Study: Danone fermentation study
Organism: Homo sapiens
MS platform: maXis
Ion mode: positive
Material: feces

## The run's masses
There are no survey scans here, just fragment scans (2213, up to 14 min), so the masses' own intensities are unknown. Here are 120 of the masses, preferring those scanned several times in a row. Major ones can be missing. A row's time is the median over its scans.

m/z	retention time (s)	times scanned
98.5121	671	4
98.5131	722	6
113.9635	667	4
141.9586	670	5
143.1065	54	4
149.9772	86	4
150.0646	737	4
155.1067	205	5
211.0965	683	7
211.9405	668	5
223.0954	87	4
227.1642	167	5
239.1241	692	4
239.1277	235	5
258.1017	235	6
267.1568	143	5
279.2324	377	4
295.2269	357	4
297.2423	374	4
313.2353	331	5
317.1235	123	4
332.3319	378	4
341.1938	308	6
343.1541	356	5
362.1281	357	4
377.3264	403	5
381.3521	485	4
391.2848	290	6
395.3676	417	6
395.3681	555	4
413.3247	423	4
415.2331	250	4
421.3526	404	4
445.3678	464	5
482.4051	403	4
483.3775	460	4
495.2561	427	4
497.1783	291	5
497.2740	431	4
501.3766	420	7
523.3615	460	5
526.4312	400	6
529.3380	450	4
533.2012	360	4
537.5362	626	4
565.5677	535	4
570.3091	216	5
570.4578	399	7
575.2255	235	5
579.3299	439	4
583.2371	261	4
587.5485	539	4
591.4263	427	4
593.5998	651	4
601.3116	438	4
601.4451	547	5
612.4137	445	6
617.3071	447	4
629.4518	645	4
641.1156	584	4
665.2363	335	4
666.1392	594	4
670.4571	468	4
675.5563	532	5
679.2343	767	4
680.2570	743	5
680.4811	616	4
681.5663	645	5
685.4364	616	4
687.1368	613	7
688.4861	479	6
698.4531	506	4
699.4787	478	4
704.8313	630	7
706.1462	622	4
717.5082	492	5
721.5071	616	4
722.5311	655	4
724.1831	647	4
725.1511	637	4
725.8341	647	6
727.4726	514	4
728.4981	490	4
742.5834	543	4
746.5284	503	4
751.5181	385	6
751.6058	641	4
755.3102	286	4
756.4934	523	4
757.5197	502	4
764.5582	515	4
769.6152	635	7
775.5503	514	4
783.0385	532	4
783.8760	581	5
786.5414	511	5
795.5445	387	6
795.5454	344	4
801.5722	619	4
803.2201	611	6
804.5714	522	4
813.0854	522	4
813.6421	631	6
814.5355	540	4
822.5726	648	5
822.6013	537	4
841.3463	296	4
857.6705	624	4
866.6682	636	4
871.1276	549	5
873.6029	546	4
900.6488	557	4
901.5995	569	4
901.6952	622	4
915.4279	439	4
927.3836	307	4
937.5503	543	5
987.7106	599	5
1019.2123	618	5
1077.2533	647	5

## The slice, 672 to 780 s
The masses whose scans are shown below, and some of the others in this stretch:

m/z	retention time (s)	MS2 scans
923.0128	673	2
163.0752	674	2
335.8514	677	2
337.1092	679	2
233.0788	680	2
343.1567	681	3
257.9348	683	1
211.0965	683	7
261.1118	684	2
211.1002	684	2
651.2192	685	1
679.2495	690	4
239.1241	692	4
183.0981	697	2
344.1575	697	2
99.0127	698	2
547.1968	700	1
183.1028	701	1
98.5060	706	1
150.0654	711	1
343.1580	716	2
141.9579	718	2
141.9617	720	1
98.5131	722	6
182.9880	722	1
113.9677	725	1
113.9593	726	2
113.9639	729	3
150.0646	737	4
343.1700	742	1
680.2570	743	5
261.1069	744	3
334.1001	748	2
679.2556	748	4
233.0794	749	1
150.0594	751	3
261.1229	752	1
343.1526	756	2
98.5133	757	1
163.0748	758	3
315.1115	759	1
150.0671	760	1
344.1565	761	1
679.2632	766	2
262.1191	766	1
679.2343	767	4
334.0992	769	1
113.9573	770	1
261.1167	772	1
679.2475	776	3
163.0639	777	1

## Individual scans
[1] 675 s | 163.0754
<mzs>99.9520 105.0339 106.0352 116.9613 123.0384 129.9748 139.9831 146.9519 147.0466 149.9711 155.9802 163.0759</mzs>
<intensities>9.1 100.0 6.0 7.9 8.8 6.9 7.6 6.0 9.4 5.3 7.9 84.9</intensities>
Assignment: Ion C10H11O2+, likely [M+H]+ of C10H10O2; structure open. Confidence 0.95.
Peaks: 163.0759: C10H11O2+ (precursor); 105.0339: C7H5O+

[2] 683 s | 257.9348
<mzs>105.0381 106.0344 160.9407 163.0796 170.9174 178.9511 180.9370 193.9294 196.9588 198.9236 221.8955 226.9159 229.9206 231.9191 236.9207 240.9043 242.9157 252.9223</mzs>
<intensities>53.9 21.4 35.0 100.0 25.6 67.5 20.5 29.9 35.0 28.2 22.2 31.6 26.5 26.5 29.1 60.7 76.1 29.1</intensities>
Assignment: Reads as inorganic or metal-containing ion. Confidence 0.65.

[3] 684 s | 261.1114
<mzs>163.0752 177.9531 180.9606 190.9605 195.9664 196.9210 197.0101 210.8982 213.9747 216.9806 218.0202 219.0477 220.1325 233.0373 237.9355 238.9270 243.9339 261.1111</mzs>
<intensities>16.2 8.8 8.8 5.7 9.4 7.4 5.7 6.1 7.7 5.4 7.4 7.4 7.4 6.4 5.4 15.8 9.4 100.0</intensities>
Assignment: Best ion formula, uncertain: C15H17O4+. A better scan would help confirm this.

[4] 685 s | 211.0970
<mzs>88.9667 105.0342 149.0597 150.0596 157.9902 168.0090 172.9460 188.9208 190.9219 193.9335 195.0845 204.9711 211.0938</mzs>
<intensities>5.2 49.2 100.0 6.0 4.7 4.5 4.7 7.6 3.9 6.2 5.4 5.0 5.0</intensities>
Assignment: Likely 2-(2-Hydroxyethoxy)ethyl benzoate, O=C(OCCOCCO)c1ccccc1 (C11H14O4, [M+H]+). A better scan would help confirm this. Confidence 0.72.
Peaks: 211.0938: C11H15O4+ (precursor); 149.0597: C9H9O2+ (piece *CCOC(=O)c1ccccc1); 105.0342: C7H5O+ benzoyl
Possible structures for C11H14O4 [M+H]+ (probability): 2-(2-Hydroxyethoxy)ethyl benzoate, O=C(OCCOCCO)c1ccccc1 0.72; none of these 0.28

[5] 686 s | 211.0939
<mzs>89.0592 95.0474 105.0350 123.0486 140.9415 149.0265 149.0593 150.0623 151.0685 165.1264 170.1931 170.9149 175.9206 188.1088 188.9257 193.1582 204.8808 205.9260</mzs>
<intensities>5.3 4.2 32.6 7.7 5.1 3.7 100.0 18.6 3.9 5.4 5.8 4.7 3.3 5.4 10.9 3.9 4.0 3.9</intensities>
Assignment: Best ion formula, uncertain: C9H16NaO4+. This spectrum alone may not be enough to confirm it.

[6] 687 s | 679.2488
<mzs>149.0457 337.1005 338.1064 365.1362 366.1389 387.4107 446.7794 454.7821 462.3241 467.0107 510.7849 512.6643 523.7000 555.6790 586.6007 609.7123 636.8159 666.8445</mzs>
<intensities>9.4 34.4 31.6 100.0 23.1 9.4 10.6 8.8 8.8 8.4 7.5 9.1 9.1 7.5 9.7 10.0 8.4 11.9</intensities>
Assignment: Best ion formula, uncertain: C35H35N8O5S+. A better scan would help confirm this. Confidence 0.73.
Peaks: 149.0457: C6H5N4O+
Possible structures for C35H34N8O5S [M+H]+ (probability): [C-]#[N+]C(=Cc1cc2c(s1)-c1ccc(N(C)CCOC(=O)NCc3ccc(COc4nc(N)nc5nc[nH]c45)cc3)cc1C2(C)C)C(=O)OC 0.19; COC(=O)C(C#N)=Cc1cc2c(s1)-c1ccc(N(C)CCOC(=O)NCc3ccc(COc4nc(N)nc5nc[nH]c45)cc3)cc1C2(C)C 0.07; none of these 0.74

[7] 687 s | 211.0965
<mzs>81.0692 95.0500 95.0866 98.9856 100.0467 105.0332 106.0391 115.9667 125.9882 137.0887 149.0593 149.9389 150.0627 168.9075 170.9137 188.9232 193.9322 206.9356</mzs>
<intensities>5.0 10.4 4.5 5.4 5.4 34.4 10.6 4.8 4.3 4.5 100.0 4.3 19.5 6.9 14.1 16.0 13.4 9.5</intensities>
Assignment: Ion C11H15O4+, likely [M+H]+ of C11H14O4; structure open. A better scan would help confirm this. Confidence 0.85.
Peaks: 149.0593: C9H9O2+; 105.0332: C7H5O+; 81.0692: C6H9+
Possible structures for C11H14O4 [M+H]+ (probability): 2-(2-Hydroxyethoxy)ethyl benzoate, O=C(OCCOCCO)c1ccccc1 0.32; none of these 0.68

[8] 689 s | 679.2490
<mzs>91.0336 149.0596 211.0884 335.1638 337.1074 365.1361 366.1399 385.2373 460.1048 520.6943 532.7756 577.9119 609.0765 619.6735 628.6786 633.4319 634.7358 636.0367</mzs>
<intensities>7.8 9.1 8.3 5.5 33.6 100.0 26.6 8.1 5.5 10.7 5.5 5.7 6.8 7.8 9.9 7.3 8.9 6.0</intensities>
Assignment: Ranked ion formulas (unconfirmed): C35H39N2O12+, score 0.09.

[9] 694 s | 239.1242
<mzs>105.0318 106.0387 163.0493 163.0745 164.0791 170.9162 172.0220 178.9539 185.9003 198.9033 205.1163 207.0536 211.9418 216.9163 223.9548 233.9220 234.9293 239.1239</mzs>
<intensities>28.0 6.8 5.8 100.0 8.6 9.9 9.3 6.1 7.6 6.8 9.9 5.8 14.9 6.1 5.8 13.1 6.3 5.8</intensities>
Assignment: Best ion formula, uncertain: C11H20NaO4+. A better scan would help confirm this.

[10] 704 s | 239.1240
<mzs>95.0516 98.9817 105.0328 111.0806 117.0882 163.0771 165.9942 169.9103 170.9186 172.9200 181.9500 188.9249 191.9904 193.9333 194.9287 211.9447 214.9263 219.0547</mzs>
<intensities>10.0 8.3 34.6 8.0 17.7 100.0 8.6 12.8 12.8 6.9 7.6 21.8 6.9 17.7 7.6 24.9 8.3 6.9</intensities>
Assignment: Best ion formula, uncertain: C11H20NaO4+. A better scan would help confirm this. Much of the strong signal is not assigned to this ion.

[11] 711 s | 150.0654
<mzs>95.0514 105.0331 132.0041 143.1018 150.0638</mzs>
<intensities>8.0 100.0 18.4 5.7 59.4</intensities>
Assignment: Best ion formula, uncertain: C7H8N3O+. A better scan would help confirm this.

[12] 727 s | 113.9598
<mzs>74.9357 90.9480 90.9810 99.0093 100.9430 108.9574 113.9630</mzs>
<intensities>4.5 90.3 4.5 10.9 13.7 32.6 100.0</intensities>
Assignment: Reads as inorganic or metal-containing ion. Confidence 0.80.

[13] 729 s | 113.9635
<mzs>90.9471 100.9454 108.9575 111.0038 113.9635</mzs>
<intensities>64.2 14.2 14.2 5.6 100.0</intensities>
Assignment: Likely iron adduct ion: FeC2H4NO+. Confidence 0.96.

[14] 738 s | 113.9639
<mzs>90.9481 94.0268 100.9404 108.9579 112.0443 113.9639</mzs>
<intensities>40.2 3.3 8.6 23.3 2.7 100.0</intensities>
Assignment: Likely iron adduct ion: FeC2H4NO+. Confidence 0.96.

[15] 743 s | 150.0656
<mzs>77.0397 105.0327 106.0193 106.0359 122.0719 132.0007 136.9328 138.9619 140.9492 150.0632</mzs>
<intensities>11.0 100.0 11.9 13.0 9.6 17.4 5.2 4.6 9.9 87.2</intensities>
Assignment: Ion formula C7H8N3O+; adduct and structure open. A better scan would help confirm this.

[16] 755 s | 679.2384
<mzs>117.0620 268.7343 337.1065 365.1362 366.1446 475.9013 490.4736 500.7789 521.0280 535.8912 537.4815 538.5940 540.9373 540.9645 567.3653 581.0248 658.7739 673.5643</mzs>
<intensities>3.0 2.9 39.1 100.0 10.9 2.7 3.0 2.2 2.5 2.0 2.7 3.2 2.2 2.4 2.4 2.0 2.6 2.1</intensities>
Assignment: Ranked ion formulas (unconfirmed): C36H39O13+, score 0.36.

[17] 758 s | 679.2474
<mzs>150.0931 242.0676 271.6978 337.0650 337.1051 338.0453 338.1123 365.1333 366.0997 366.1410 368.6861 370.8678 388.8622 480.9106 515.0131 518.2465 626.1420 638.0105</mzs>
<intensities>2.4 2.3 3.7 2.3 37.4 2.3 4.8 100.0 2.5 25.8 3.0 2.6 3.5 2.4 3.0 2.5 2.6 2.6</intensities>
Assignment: Best ion formula, uncertain: C35H35N8O5S+. A better scan would help confirm this. Confidence 0.71.
Peaks: 338.1123: C18H16N3O4+
Possible structures for C35H34N8O5S [M+H]+ (probability): [C-]#[N+]C(=Cc1cc2c(s1)-c1ccc(N(C)CCOC(=O)NCc3ccc(COc4nc(N)nc5nc[nH]c45)cc3)cc1C2(C)C)C(=O)OC 0.19; COC(=O)C(C#N)=Cc1cc2c(s1)-c1ccc(N(C)CCOC(=O)NCc3ccc(COc4nc(N)nc5nc[nH]c45)cc3)cc1C2(C)C 0.07; none of these 0.74

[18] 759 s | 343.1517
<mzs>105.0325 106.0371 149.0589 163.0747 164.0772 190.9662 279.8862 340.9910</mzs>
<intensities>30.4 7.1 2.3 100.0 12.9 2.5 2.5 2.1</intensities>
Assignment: [M+H]+ of C20H22O5; best candidate, uncertain: Di(propylene glycol) dibenzoate, CC(COCC(C)OC(=O)c1ccccc1)OC(=O)c1ccccc1. A better scan would help confirm this. Confidence 0.68.
Peaks: 163.0747: C10H11O2+; 105.0325: C7H5O+
Possible structures for C20H22O5 [M+H]+ (probability): Di(propylene glycol) dibenzoate, CC(COCC(C)OC(=O)c1ccccc1)OC(=O)c1ccccc1 0.68; 2-(2-benzoyloxypropoxy)propyl benzoate, CC(COC(=O)c1ccccc1)OCC(C)OC(=O)c1ccccc1 0.03; none of these 0.29

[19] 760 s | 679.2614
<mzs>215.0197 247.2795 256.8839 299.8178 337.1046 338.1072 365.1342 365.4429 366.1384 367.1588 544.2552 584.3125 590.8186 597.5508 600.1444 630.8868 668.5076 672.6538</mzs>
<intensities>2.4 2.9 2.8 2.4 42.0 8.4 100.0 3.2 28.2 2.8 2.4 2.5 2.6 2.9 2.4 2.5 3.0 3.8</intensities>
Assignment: Ranked ion formulas (unconfirmed): C37H40N2NaO9+, score 0.09.

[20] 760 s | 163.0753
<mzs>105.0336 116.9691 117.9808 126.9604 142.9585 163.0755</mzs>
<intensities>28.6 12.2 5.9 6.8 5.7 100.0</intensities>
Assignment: Ion C10H11O2+, likely [M+H]+ of C10H10O2; structure open.

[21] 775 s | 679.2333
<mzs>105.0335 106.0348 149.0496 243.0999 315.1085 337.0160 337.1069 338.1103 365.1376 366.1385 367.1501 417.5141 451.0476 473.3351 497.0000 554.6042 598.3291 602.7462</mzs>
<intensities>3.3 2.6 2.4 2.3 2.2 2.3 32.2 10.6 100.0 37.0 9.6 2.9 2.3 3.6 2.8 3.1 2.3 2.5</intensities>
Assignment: Ranked ion formulas (unconfirmed): C27H45NaO16P+, score 0.13.

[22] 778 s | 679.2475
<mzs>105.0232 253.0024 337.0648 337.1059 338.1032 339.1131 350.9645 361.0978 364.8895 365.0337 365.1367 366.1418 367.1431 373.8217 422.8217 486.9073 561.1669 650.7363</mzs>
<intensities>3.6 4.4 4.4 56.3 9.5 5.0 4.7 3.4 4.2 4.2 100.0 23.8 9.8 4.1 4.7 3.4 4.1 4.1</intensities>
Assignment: Ion C35H35N8O5S+, likely [M+H]+ of C35H34N8O5S; structure open. A better scan would help confirm this. Confidence 0.70.
Peaks: 253.0024: C8H5N4O4S+
Possible structures for C35H34N8O5S [M+H]+ (probability): [C-]#[N+]C(=Cc1cc2c(s1)-c1ccc(N(C)CCOC(=O)NCc3ccc(COc4nc(N)nc5nc[nH]c45)cc3)cc1C2(C)C)C(=O)OC 0.22; COC(=O)C(C#N)=Cc1cc2c(s1)-c1ccc(N(C)CCOC(=O)NCc3ccc(COc4nc(N)nc5nc[nH]c45)cc3)cc1C2(C)C 0.11; none of these 0.67

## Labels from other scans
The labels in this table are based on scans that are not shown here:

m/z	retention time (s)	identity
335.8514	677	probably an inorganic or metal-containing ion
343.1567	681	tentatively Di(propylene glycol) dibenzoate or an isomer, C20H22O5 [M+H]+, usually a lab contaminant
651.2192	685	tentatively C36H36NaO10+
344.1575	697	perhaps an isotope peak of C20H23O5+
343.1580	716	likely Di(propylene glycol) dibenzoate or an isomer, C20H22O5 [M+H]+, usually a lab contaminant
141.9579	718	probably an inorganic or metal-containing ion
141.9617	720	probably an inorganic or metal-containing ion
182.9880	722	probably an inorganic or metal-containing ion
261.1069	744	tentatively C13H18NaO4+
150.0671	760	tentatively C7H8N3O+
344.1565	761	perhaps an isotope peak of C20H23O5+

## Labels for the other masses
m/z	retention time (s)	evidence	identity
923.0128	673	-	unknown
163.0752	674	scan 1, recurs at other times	probably C10H10O2 [M+H]+ (perhaps background, or a peak's tail)
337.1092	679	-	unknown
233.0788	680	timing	probably [M+Na]+ of the molecule that gives 211.0965 (likely 2-(2-Hydroxyethoxy)ethyl benzoate), usually a lab contaminant
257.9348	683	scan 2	probably an inorganic or metal-containing ion
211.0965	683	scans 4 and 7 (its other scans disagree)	likely 2-(2-Hydroxyethoxy)ethyl benzoate, C11H14O4 [M+H]+, usually a lab contaminant
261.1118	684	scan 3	tentatively C15H17O4+
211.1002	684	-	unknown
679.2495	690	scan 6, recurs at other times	tentatively C35H35N8O5S+ (perhaps background, or a peak's tail)
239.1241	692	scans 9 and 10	tentatively C11H20NaO4+
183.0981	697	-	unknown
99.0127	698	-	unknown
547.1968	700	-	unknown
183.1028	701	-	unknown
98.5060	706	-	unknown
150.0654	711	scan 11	tentatively C7H8N3O+
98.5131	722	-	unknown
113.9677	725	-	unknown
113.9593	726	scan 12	probably an inorganic or metal-containing ion
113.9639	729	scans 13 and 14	probably an iron adduct ion
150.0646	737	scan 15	probably C7H8N3O+
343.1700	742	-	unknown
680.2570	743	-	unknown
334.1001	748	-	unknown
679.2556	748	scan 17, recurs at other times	tentatively C35H35N8O5S+ (perhaps background, or a peak's tail)
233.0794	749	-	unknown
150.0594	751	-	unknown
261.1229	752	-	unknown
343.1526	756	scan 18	tentatively Di(propylene glycol) dibenzoate, C20H22O5 [M+H]+, usually a lab contaminant
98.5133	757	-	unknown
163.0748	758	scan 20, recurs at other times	probably C10H10O2 [M+H]+ (perhaps background, or a peak's tail)
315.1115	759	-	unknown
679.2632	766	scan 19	unknown
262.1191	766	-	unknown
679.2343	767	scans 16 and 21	unknown
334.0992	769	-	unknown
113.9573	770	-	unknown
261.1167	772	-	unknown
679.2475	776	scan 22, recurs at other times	probably C35H34N8O5S [M+H]+ (perhaps background, or a peak's tail)
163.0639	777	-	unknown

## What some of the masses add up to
- At 683 s, 2 masses probably come from one molecule, likely 2-(2-Hydroxyethoxy)ethyl benzoate (C11H14O4), usually a lab contaminant: 211.0965 [M+H]+ and 233.0788 [M+Na]+.